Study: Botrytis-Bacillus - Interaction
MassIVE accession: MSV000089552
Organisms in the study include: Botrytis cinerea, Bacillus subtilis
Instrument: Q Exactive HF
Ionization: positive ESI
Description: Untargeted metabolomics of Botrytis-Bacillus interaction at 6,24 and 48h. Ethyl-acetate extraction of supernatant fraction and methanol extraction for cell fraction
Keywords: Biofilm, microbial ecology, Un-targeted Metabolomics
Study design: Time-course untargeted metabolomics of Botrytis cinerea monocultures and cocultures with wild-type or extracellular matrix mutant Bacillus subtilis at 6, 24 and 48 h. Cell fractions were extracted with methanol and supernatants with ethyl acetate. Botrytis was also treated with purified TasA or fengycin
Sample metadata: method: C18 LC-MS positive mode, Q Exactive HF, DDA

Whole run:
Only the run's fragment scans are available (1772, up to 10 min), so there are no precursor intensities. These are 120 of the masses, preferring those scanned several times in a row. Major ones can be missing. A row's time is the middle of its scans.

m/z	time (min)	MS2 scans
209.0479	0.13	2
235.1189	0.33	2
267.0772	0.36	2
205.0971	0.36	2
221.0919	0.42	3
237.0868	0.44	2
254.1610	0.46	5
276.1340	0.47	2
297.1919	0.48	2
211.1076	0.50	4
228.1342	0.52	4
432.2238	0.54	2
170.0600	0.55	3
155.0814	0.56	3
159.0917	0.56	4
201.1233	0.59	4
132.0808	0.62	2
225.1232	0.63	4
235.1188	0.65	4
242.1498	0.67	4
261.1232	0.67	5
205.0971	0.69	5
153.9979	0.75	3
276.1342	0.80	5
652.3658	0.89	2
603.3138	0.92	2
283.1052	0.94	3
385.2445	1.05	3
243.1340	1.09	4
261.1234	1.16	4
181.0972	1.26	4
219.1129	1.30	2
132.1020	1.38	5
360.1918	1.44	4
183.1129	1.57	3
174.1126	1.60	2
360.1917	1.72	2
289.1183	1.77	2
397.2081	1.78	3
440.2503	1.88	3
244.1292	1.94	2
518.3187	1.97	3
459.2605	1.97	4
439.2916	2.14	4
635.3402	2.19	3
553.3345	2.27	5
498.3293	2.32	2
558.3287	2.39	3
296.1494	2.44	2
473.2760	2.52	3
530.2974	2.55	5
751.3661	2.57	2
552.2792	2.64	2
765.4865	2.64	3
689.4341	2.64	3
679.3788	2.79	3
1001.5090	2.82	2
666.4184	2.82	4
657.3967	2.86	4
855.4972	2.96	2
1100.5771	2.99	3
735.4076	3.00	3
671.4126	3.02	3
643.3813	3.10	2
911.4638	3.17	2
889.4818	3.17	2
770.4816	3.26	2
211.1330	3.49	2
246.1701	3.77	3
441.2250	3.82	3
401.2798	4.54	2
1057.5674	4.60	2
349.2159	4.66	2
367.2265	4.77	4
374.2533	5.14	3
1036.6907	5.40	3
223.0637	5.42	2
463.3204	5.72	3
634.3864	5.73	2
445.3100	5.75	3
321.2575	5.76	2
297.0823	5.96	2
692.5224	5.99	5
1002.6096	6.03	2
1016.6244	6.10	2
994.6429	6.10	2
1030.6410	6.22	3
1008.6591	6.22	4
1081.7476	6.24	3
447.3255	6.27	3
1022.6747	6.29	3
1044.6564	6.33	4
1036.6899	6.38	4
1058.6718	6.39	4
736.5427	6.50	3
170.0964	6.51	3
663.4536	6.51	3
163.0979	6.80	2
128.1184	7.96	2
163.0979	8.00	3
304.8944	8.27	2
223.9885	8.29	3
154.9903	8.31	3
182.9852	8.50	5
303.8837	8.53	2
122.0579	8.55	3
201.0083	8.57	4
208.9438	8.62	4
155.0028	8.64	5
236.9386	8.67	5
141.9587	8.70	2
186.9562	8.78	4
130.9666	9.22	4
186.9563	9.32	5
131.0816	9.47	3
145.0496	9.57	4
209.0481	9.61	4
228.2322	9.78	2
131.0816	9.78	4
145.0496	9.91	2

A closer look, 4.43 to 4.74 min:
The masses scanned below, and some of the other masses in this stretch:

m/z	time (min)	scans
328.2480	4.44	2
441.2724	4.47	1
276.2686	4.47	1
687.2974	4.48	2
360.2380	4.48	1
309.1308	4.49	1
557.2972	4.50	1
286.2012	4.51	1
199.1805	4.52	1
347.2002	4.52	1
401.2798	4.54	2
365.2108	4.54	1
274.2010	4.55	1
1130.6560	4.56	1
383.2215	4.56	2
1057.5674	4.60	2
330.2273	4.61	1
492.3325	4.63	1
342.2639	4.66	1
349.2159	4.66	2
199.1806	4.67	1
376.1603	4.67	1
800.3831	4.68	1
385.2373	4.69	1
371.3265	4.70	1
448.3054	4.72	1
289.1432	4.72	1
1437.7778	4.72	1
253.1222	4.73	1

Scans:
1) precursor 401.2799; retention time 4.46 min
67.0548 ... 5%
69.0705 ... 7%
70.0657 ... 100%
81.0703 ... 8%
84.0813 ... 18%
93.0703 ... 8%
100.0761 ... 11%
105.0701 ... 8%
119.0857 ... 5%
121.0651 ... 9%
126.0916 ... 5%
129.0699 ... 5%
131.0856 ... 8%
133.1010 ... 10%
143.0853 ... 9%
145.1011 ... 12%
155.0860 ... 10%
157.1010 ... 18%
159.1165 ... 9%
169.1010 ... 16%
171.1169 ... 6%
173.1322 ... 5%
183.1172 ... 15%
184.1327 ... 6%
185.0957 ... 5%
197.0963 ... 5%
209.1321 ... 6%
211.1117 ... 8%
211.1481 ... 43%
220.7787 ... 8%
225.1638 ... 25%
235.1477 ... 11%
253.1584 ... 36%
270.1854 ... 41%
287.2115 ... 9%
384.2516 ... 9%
Tentative composition C24H37N2O3+. Confidence 0.74.
Peak assignments: 67.0548: C5H7+; 69.0705: C5H9+; 70.0657: C4H8N+; 81.0703: C6H9+; 84.0813: C5H10N+; 93.0703: C7H9+; 100.0761: C5H10NO+; 105.0701: C8H9+; 119.0857: C9H11+; 121.0651: C8H9O+; 126.0916: C7H12NO+; 129.0699: C10H9+; 131.0856: C10H11+; 133.1010: C10H13+; 143.0853: C11H11+; 145.1011: C11H13+; 155.0860: C12H11+; 157.1010: C12H13+; 159.1165: C12H15+; 169.1010: C13H13+; 171.1169: C13H15+; 173.1322: C13H17+; 183.1172: C14H15+; 184.1327: C10H18NO2+; 185.0957: C13H13O+; 197.0963: C14H13O+; 209.1321: C16H17+ (loss of C8H20N2O3); 211.1117: C15H15O+ (loss of C9H22N2O2); 211.1481: C16H19+ (loss of C8H18N2O3); 225.1638: C17H21+ (loss of C7H16N2O3); 253.1584: C18H21O+ (loss of C6H16N2O2); 270.1854: C18H24NO+ (loss of C6H13NO2); 287.2115: C18H27N2O+ (loss of C6H10O2)

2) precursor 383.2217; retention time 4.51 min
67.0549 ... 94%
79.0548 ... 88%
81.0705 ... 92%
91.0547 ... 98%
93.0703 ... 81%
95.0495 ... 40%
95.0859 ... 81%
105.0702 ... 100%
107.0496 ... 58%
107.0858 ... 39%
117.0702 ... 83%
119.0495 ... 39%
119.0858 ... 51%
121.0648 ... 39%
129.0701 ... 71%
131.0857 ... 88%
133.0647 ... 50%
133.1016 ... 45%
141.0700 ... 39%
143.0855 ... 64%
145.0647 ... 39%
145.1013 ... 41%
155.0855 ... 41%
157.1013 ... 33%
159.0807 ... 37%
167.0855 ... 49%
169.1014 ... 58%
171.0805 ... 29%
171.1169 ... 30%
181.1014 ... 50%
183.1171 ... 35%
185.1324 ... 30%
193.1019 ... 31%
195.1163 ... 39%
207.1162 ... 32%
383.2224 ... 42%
Composition C24H31O4+; not identified further. Confidence 1.00.
Peak assignments: 67.0549: C5H7+; 79.0548: C6H7+; 81.0705: C6H9+; 91.0547: C7H7+; 93.0703: C7H9+; 95.0495: C6H7O+; 95.0859: C7H11+; 105.0702: C8H9+; 107.0496: C7H7O+; 107.0858: C8H11+; 117.0702: C9H9+; 119.0495: C8H7O+; 119.0858: C9H11+; 121.0648: C8H9O+; 129.0701: C10H9+; 131.0857: C10H11+; 133.0647: C9H9O+; 133.1016: C10H13+; 141.0700: C11H9+; 143.0855: C11H11+; 145.0647: C10H9O+; 145.1013: C11H13+; 155.0855: C12H11+; 157.1013: C12H13+; 159.0807: C11H11O+; 167.0855: C13H11+; 169.1014: C13H13+; 171.0805: C12H11O+; 171.1169: C13H15+; 181.1014: C14H13+; 183.1171: C14H15+; 185.1324: C14H17+ (loss of C10H14O4); 193.1019: C15H13+ (loss of C9H18O4); 195.1163: C15H15+ (loss of C9H16O4); 207.1162: C16H15+ (loss of C8H16O4); 383.2224: precursor

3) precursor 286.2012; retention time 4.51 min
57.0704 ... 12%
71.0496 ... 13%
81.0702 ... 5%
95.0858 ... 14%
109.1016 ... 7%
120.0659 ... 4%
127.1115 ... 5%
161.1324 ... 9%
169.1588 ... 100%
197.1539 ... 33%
Composition C15H28NO4+; not identified further. Confidence 1.00. Class: Carboxylic acids and derivatives.
Peak assignments: 57.0704: C4H9+; 71.0496: C4H7O+; 81.0702: C6H9+; 95.0858: C7H11+ (loss of C8H17NO4); 109.1016: C8H13+ (loss of C7H15NO4); 120.0659: C4H10NO3+ (loss of C11H18O); 127.1115: C8H15O+ (loss of C7H13NO3); 161.1324: C12H17+; 169.1588: C11H21O+ (loss of C4H7NO3); 197.1539: C12H21O2+ (loss of C3H7NO2)

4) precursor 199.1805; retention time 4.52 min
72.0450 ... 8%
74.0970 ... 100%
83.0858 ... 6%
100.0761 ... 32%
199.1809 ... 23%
Ion C11H23N2O+, likely [M+H]+ of C11H22N2O; structure open. Confidence 0.96. Class: Organic carbonic acids and derivatives.
Candidates for C11H22N2O [M+H]+, with the chance of each: 3-cyclohexyl-1,1-diethylurea, CCN(CC)C(=O)NC1CCCCC1: 20%; other: 80%
Peak assignments: 72.0450: C3H6NO+ (loss of C8H17N); 74.0970: C4H12N+ (loss of C7H11NO); 83.0858: C6H11+ (loss of C5H12N2O); 100.0761: C5H10NO+ (loss of C6H13N); 199.1809: precursor

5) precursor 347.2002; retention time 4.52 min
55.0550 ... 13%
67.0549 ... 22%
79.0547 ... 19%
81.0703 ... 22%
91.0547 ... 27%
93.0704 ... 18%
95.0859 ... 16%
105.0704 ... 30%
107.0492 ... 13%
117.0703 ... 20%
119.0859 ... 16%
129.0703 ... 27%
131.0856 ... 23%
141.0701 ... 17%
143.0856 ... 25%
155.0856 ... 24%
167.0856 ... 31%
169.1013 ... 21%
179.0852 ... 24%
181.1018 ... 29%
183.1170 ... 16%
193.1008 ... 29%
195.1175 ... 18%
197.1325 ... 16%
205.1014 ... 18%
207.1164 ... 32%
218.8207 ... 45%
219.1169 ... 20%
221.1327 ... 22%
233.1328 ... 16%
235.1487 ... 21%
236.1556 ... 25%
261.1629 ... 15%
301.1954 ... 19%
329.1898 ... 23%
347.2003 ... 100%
Composition C24H27O2+; not identified further. Confidence 0.97.
Peak assignments: 55.0550: C4H7+; 67.0549: C5H7+; 79.0547: C6H7+; 81.0703: C6H9+; 91.0547: C7H7+; 93.0704: C7H9+; 95.0859: C7H11+; 105.0704: C8H9+; 107.0492: C7H7O+; 117.0703: C9H9+; 119.0859: C9H11+; 129.0703: C10H9+; 131.0856: C10H11+; 141.0701: C11H9+; 143.0856: C11H11+; 155.0856: C12H11+ (loss of C12H16O2); 167.0856: C13H11+ (loss of C11H16O2); 169.1013: C13H13+ (loss of C11H14O2); 179.0852: C14H11+ (loss of C10H16O2); 181.1018: C14H13+ (loss of C10H14O2); 183.1170: C14H15+ (loss of C10H12O2); 193.1008: C15H13+ (loss of C9H14O2); 195.1175: C15H15+ (loss of C9H12O2); 197.1325: C15H17+ (loss of C9H10O2); 205.1014: C16H13+ (loss of C8H14O2); 207.1164: C16H15+ (loss of C8H12O2); 219.1169: C17H15+ (loss of C7H12O2); 221.1327: C17H17+ (loss of C7H10O2); 233.1328: C18H17+ (loss of C6H10O2); 235.1487: C18H19+ (loss of C6H8O2); 236.1556: C18H20+•; 301.1954: C23H25+ (loss of CH2O2); 329.1898: C24H25O+ (loss of H2O); 347.2003: precursor

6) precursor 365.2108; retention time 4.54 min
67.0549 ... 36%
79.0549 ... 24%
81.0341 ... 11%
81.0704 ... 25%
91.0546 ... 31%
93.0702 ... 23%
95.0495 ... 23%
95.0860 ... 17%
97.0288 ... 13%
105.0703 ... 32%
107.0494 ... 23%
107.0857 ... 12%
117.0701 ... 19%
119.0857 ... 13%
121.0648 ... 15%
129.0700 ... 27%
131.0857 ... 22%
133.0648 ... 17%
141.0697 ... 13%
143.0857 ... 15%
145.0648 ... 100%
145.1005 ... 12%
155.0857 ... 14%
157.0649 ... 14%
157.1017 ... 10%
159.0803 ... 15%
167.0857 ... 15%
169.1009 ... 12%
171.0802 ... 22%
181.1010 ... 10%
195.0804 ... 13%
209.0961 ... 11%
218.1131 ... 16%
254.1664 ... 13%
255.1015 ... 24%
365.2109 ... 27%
Composition C24H29O3+; not identified further. Confidence 0.91.
Peak assignments: 67.0549: C5H7+; 79.0549: C6H7+; 81.0341: C5H5O+; 81.0704: C6H9+; 91.0546: C7H7+; 93.0702: C7H9+; 95.0495: C6H7O+; 95.0860: C7H11+; 97.0288: C5H5O2+; 105.0703: C8H9+; 107.0494: C7H7O+; 107.0857: C8H11+; 117.0701: C9H9+; 119.0857: C9H11+; 121.0648: C8H9O+; 129.0700: C10H9+; 131.0857: C10H11+; 133.0648: C9H9O+; 141.0697: C11H9+; 143.0857: C11H11+; 145.0648: C10H9O+; 145.1005: C11H13+; 155.0857: C12H11+; 157.0649: C11H9O+; 157.1017: C12H13+; 159.0803: C11H11O+; 167.0857: C13H11+ (loss of C11H18O3); 169.1009: C13H13+ (loss of C11H16O3); 171.0802: C12H11O+ (loss of C12H18O2); 181.1010: C14H13+ (loss of C10H16O3); 195.0804: C14H11O+ (loss of C10H18O2); 209.0961: C15H13O+ (loss of C9H16O2); 254.1664: C18H22O+•; 255.1015: C16H15O3+ (loss of C8H14); 365.2109: precursor

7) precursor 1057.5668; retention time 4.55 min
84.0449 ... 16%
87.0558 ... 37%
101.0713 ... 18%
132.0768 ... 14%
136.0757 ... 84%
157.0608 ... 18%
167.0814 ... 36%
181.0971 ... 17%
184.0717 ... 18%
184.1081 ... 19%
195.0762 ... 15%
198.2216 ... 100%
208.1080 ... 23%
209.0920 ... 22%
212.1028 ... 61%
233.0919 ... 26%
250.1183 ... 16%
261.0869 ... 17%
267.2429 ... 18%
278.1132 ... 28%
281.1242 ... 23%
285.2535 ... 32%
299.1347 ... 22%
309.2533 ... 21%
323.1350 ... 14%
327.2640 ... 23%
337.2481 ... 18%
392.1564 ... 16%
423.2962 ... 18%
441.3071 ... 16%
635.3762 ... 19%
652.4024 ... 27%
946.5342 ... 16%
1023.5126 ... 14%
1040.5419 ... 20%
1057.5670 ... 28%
Composition C49H77N12O14+; not identified further. Confidence 1.00.
Peak assignments: 84.0449: C4H6NO+; 87.0558: C3H7N2O+; 101.0713: C4H9N2O+; 132.0768: C4H10N3O2+; 136.0757: C8H10NO+; 157.0608: C6H9N2O3+; 167.0814: C8H11N2O2+; 181.0971: C9H13N2O2+; 184.0717: C7H10N3O3+; 184.1081: C8H14N3O2+; 195.0762: C9H11N2O3+; 198.2216: C13H28N+; 208.1080: C10H14N3O2+; 209.0920: C10H13N2O3+; 212.1028: C9H14N3O3+; 233.0919: C12H13N2O3+; 250.1183: C12H16N3O3+; 261.0869: C13H13N2O4+; 267.2429: C16H31N2O+; 278.1132: C13H16N3O4+; 285.2535: C16H33N2O2+; 309.2533: C18H33N2O2+; 327.2640: C18H35N2O3+; 946.5342: C44H72N11O12+ (loss of C5H5NO2); 1040.5419: C49H74N11O14+ (loss of NH3); 1057.5670: precursor

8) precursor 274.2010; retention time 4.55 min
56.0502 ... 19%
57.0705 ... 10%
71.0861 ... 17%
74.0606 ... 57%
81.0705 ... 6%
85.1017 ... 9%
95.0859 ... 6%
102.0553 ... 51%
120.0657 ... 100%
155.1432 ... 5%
Ion C14H28NO4+, likely [M+H]+ of C14H27NO4; structure open. Confidence 1.00. Class: Carboxylic acids and derivatives.
Candidates for C14H27NO4 [M+H]+, with the chance of each: Thr-C10:0, CCCCCCCCCC(=O)NC(C(=O)O)C(C)O (in silico): 11%; other: 89%
Peak assignments: 56.0502: C3H6N+; 57.0705: C4H9+; 71.0861: C5H11+; 74.0606: C3H8NO+; 81.0705: C6H9+ (loss of C8H19NO4); 85.1017: C6H13+ (loss of C8H15NO4); 95.0859: C7H11+ (loss of C7H17NO4); 102.0553: C4H8NO2+ (loss of C10H20O2); 120.0657: C4H10NO3+ (loss of C10H18O); 155.1432: C10H19O+ (loss of C4H9NO3)

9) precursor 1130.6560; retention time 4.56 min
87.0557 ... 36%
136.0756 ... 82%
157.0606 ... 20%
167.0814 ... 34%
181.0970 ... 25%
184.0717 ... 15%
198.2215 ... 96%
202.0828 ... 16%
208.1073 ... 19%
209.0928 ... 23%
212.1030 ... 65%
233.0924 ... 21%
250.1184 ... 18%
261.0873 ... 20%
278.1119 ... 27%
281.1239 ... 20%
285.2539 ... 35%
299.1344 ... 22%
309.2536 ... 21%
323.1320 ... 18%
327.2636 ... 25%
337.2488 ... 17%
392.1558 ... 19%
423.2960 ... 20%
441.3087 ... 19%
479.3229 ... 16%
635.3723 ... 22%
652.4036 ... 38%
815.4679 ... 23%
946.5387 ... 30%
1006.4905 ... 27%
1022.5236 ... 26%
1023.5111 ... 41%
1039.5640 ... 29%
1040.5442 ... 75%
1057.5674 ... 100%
By mass alone: 167.0814 C8H11N2O2+, 157.0606 C6H9N2O3+, 136.0756 C8H10NO+, 87.0557 C3H7N2O+.

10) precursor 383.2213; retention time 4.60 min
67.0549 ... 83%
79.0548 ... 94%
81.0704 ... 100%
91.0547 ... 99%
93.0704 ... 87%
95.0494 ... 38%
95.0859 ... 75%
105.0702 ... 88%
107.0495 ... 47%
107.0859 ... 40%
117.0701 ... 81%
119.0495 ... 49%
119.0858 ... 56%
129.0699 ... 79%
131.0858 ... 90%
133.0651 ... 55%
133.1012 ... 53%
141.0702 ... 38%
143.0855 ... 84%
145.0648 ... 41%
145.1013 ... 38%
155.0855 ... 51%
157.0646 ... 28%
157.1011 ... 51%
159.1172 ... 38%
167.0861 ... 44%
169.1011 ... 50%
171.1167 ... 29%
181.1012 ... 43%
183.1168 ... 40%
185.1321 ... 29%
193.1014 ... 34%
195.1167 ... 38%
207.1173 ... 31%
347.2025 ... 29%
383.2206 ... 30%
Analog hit: Iloprost | CC#CCC(C)C(O)C=CC1C(O)CC2CC(=CCCCC(=O)O)CC21 | [M+H-2H2O]+ | delta +58.0055 | +C2H2O2. Ion formula C24H31O4+. The formula is firmer than the structure.
Peak assignments: 67.0549: C5H7+; 79.0548: C6H7+; 81.0704: C6H9+; 91.0547: C7H7+; 93.0704: C7H9+; 95.0494: C6H7O+; 95.0859: C7H11+; 105.0702: C8H9+; 107.0859: C8H11+; 117.0701: C9H9+; 119.0858: C9H11+; 129.0699: C10H9+; 131.0858: C10H11+; 133.1012: C10H13+; 141.0702: C11H9+; 143.0855: C11H11+; 145.1013: C11H13+; 155.0855: C12H11+; 157.1011: C12H13+; 159.1172: C12H15+; 167.0861: C13H11+; 169.1011: C13H13+; 171.1167: C13H15+; 181.1012: C14H13+; 183.1168: C14H15+; 185.1321: C14H17+ (loss of C10H14O4); 195.1167: C15H15+ (loss of C9H16O4); 383.2206: precursor

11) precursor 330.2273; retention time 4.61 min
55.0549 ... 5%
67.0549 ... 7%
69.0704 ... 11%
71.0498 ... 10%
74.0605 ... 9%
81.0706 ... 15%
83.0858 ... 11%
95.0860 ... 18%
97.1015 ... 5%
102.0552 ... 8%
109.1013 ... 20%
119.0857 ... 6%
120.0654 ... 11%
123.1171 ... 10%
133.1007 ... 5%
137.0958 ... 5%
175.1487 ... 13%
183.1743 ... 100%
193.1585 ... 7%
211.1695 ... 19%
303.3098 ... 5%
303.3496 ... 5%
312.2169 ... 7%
Ion C17H32NO5+, likely [M+H]+ of C17H31NO5; structure open. Confidence 0.95. Class: Carboxylic acids and derivatives.
Peak assignments: 55.0549: C4H7+; 67.0549: C5H7+; 69.0704: C5H9+; 71.0498: C4H7O+; 74.0605: C3H8NO+; 81.0706: C6H9+; 83.0858: C6H11+; 95.0860: C7H11+; 97.1015: C7H13+; 102.0552: C4H8NO2+; 109.1013: C8H13+; 119.0857: C9H11+; 120.0654: C4H10NO3+; 123.1171: C9H15+; 133.1007: C10H13+; 137.0958: C9H13O+ (loss of C8H19NO4); 175.1487: C13H19+; 183.1743: C12H23O+ (loss of C5H9NO4); 193.1585: C13H21O+ (loss of C4H11NO4); 211.1695: C13H23O2+ (loss of C4H9NO3); 312.2169: C17H30NO4+ (loss of H2O)

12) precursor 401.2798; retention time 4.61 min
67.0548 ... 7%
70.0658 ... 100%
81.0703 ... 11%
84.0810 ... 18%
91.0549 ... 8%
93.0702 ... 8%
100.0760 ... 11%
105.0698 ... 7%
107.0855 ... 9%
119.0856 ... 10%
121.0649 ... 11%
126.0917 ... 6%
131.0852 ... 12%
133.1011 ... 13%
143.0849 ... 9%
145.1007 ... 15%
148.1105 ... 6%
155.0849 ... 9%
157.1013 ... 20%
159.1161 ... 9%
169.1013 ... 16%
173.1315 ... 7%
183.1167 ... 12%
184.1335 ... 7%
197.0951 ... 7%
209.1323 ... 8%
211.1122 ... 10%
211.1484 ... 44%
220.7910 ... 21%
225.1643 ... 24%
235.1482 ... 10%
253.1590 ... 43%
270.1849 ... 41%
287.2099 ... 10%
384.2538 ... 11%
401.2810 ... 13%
Tentative composition C24H37N2O3+. Confidence 0.74.
Peak assignments: 67.0548: C5H7+; 70.0658: C4H8N+; 81.0703: C6H9+; 84.0810: C5H10N+; 91.0549: C7H7+; 93.0702: C7H9+; 100.0760: C5H10NO+; 105.0698: C8H9+; 107.0855: C8H11+; 119.0856: C9H11+; 121.0649: C8H9O+; 126.0917: C7H12NO+; 131.0852: C10H11+; 133.1011: C10H13+; 143.0849: C11H11+; 145.1007: C11H13+; 155.0849: C12H11+; 157.1013: C12H13+; 159.1161: C12H15+; 169.1013: C13H13+; 183.1167: C14H15+; 184.1335: C10H18NO2+; 209.1323: C16H17+ (loss of C8H20N2O3); 211.1122: C15H15O+ (loss of C9H22N2O2); 211.1484: C16H19+ (loss of C8H18N2O3); 225.1643: C17H21+ (loss of C7H16N2O3); 253.1590: C18H21O+ (loss of C6H16N2O2); 270.1849: C18H24NO+ (loss of C6H13NO2); 384.2538: C24H34NO3+ (loss of NH3); 401.2810: precursor

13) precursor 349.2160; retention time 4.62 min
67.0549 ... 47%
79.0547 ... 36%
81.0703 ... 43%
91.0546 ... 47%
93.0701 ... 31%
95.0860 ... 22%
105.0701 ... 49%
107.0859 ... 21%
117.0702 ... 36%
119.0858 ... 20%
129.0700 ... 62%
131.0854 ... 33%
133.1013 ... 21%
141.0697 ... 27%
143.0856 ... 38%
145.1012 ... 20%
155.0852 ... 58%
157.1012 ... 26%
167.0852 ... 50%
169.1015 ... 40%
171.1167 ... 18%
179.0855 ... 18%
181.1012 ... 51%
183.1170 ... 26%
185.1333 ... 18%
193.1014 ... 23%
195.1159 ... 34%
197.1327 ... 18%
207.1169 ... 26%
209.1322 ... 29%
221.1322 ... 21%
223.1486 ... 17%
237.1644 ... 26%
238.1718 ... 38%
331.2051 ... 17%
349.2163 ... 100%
Composition C24H29O2+; not identified further. Confidence 0.99.
Peak assignments: 67.0549: C5H7+; 79.0547: C6H7+; 81.0703: C6H9+; 91.0546: C7H7+; 93.0701: C7H9+; 95.0860: C7H11+; 105.0701: C8H9+; 107.0859: C8H11+; 117.0702: C9H9+; 119.0858: C9H11+; 129.0700: C10H9+; 131.0854: C10H11+; 133.1013: C10H13+; 141.0697: C11H9+; 143.0856: C11H11+; 145.1012: C11H13+; 155.0852: C12H11+ (loss of C12H18O2); 157.1012: C12H13+ (loss of C12H16O2); 167.0852: C13H11+ (loss of C11H18O2); 169.1015: C13H13+ (loss of C11H16O2); 171.1167: C13H15+ (loss of C11H14O2); 179.0855: C14H11+ (loss of C10H18O2); 181.1012: C14H13+ (loss of C10H16O2); 183.1170: C14H15+ (loss of C10H14O2); 185.1333: C14H17+ (loss of C10H12O2); 193.1014: C15H13+ (loss of C9H16O2); 197.1327: C15H17+ (loss of C9H12O2); 207.1169: C16H15+ (loss of C8H14O2); 209.1322: C16H17+ (loss of C8H12O2); 221.1322: C17H17+ (loss of C7H12O2); 223.1486: C17H19+ (loss of C7H10O2); 237.1644: C18H21+ (loss of C6H8O2); 238.1718: C18H22+•; 331.2051: C24H27O+ (loss of H2O); 349.2163: precursor

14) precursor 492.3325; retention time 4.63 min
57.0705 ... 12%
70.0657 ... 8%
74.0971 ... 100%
Ranked ion formulas (unconfirmed): C28H46NO6+, score 0.71. Under C28H46NO6+: assigned product ions: 74.0971 C4H12N+, 70.0657 C4H8N+, 57.0705 C4H9+.

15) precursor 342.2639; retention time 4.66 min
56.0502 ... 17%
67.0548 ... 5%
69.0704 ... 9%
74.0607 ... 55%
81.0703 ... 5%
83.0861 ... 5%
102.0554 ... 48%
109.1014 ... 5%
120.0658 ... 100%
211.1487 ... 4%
C19H35NO4, seen as [M+H]+: FA 15:1 amide of threonine. Double-bond position and branching are not determined. Class: N-acyl amide.
Peak assignments: 56.0502: C3H6N+; 67.0548: C5H7+; 69.0704: C5H9+; 74.0607: C3H8NO+; 81.0703: C6H9+; 83.0861: C6H11+; 102.0554: C4H8NO2+; 109.1014: C8H13+; 120.0658: C4H10NO3+

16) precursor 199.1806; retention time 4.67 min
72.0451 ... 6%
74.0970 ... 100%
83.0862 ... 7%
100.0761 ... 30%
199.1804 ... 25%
Ion C11H23N2O+, likely [M+H]+ of C11H22N2O; structure open. Confidence 0.96. Class: Organic carbonic acids and derivatives.
Candidates for C11H22N2O [M+H]+, with the chance of each: 3-cyclohexyl-1,1-diethylurea, CCN(CC)C(=O)NC1CCCCC1: 20%; other: 80%
Peak assignments: 72.0451: C3H6NO+ (loss of C8H17N); 74.0970: C4H12N+ (loss of C7H11NO); 83.0862: C6H11+ (loss of C5H12N2O); 100.0761: C5H10NO+ (loss of C6H13N); 199.1804: precursor

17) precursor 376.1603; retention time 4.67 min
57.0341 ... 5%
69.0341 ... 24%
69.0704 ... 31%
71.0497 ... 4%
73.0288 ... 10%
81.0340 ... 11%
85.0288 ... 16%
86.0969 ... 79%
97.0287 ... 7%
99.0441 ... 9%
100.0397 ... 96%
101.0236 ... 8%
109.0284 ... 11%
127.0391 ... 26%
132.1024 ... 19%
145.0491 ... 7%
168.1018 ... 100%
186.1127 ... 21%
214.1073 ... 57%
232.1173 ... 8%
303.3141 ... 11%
Composition C16H26NO9+; not identified further. Confidence 0.99.
Peak assignments: 57.0341: C3H5O+; 69.0341: C4H5O+; 69.0704: C5H9+; 71.0497: C4H7O+; 73.0288: C3H5O2+; 81.0340: C5H5O+; 85.0288: C4H5O2+; 86.0969: C5H12N+; 97.0287: C5H5O2+; 99.0441: C5H7O2+; 100.0397: C4H6NO2+; 101.0236: C4H5O3+; 109.0284: C6H5O2+; 127.0391: C6H7O3+; 132.1024: C6H14NO2+; 145.0491: C6H9O4+; 168.1018: C9H14NO2+; 186.1127: C9H16NO3+ (loss of C7H10O6); 214.1073: C10H16NO4+ (loss of C6H10O5)

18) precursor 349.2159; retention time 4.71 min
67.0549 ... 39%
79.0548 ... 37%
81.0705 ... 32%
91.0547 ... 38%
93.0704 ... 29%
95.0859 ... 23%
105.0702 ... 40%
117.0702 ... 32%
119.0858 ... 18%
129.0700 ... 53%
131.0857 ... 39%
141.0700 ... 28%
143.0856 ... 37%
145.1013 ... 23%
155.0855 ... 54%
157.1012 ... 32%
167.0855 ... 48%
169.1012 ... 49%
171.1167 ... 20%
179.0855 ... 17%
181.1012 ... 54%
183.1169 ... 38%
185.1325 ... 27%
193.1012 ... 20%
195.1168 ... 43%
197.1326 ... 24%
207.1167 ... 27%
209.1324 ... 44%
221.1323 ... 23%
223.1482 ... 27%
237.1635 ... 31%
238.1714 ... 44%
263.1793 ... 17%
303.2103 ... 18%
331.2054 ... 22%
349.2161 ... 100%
Composition C24H29O2+; not identified further. Confidence 0.99.
Peak assignments: 67.0549: C5H7+; 79.0548: C6H7+; 81.0705: C6H9+; 91.0547: C7H7+; 93.0704: C7H9+; 95.0859: C7H11+; 105.0702: C8H9+; 117.0702: C9H9+; 119.0858: C9H11+; 129.0700: C10H9+; 131.0857: C10H11+; 141.0700: C11H9+; 143.0856: C11H11+; 145.1013: C11H13+; 155.0855: C12H11+ (loss of C12H18O2); 157.1012: C12H13+ (loss of C12H16O2); 167.0855: C13H11+ (loss of C11H18O2); 169.1012: C13H13+ (loss of C11H16O2); 171.1167: C13H15+ (loss of C11H14O2); 179.0855: C14H11+ (loss of C10H18O2); 181.1012: C14H13+ (loss of C10H16O2); 183.1169: C14H15+ (loss of C10H14O2); 185.1325: C14H17+ (loss of C10H12O2); 193.1012: C15H13+ (loss of C9H16O2); 195.1168: C15H15+ (loss of C9H14O2); 197.1326: C15H17+ (loss of C9H12O2); 207.1167: C16H15+ (loss of C8H14O2); 209.1324: C16H17+ (loss of C8H12O2); 221.1323: C17H17+ (loss of C7H12O2); 223.1482: C17H19+ (loss of C7H10O2); 237.1635: C18H21+ (loss of C6H8O2); 238.1714: C18H22+•; 263.1793: C20H23+ (loss of C4H6O2); 303.2103: C23H27+ (loss of CH2O2); 331.2054: C24H27O+ (loss of H2O); 349.2161: precursor

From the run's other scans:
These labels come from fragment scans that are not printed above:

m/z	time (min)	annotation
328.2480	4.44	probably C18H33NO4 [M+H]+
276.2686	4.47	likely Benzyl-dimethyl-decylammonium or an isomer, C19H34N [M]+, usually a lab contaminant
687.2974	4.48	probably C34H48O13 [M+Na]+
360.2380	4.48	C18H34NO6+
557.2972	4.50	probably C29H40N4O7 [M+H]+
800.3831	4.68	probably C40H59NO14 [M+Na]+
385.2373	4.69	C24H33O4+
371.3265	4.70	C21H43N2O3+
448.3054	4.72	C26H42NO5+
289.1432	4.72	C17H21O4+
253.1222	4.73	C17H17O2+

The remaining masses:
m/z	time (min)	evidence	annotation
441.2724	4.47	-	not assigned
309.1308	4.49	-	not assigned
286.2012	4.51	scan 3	C15H28NO4+
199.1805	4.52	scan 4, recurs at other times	probably C11H22N2O [M+H]+ (perhaps background, or a peak's tail)
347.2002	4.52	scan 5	C24H27O2+
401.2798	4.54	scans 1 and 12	tentatively C24H37N2O3+
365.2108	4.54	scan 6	C24H29O3+
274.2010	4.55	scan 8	probably C14H27NO4 [M+H]+
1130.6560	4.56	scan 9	not assigned
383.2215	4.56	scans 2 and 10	C24H31O4+
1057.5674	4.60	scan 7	C49H77N12O14+
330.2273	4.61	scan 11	probably C17H31NO5 [M+H]+
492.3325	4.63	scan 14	not assigned
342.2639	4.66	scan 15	putatively FA 15:1 amide of threonine, C19H35NO4 [M+H]+
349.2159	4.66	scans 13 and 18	C24H29O2+
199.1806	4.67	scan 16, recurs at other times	probably C11H22N2O [M+H]+ (perhaps background, or a peak's tail)
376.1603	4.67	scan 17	C16H26NO9+
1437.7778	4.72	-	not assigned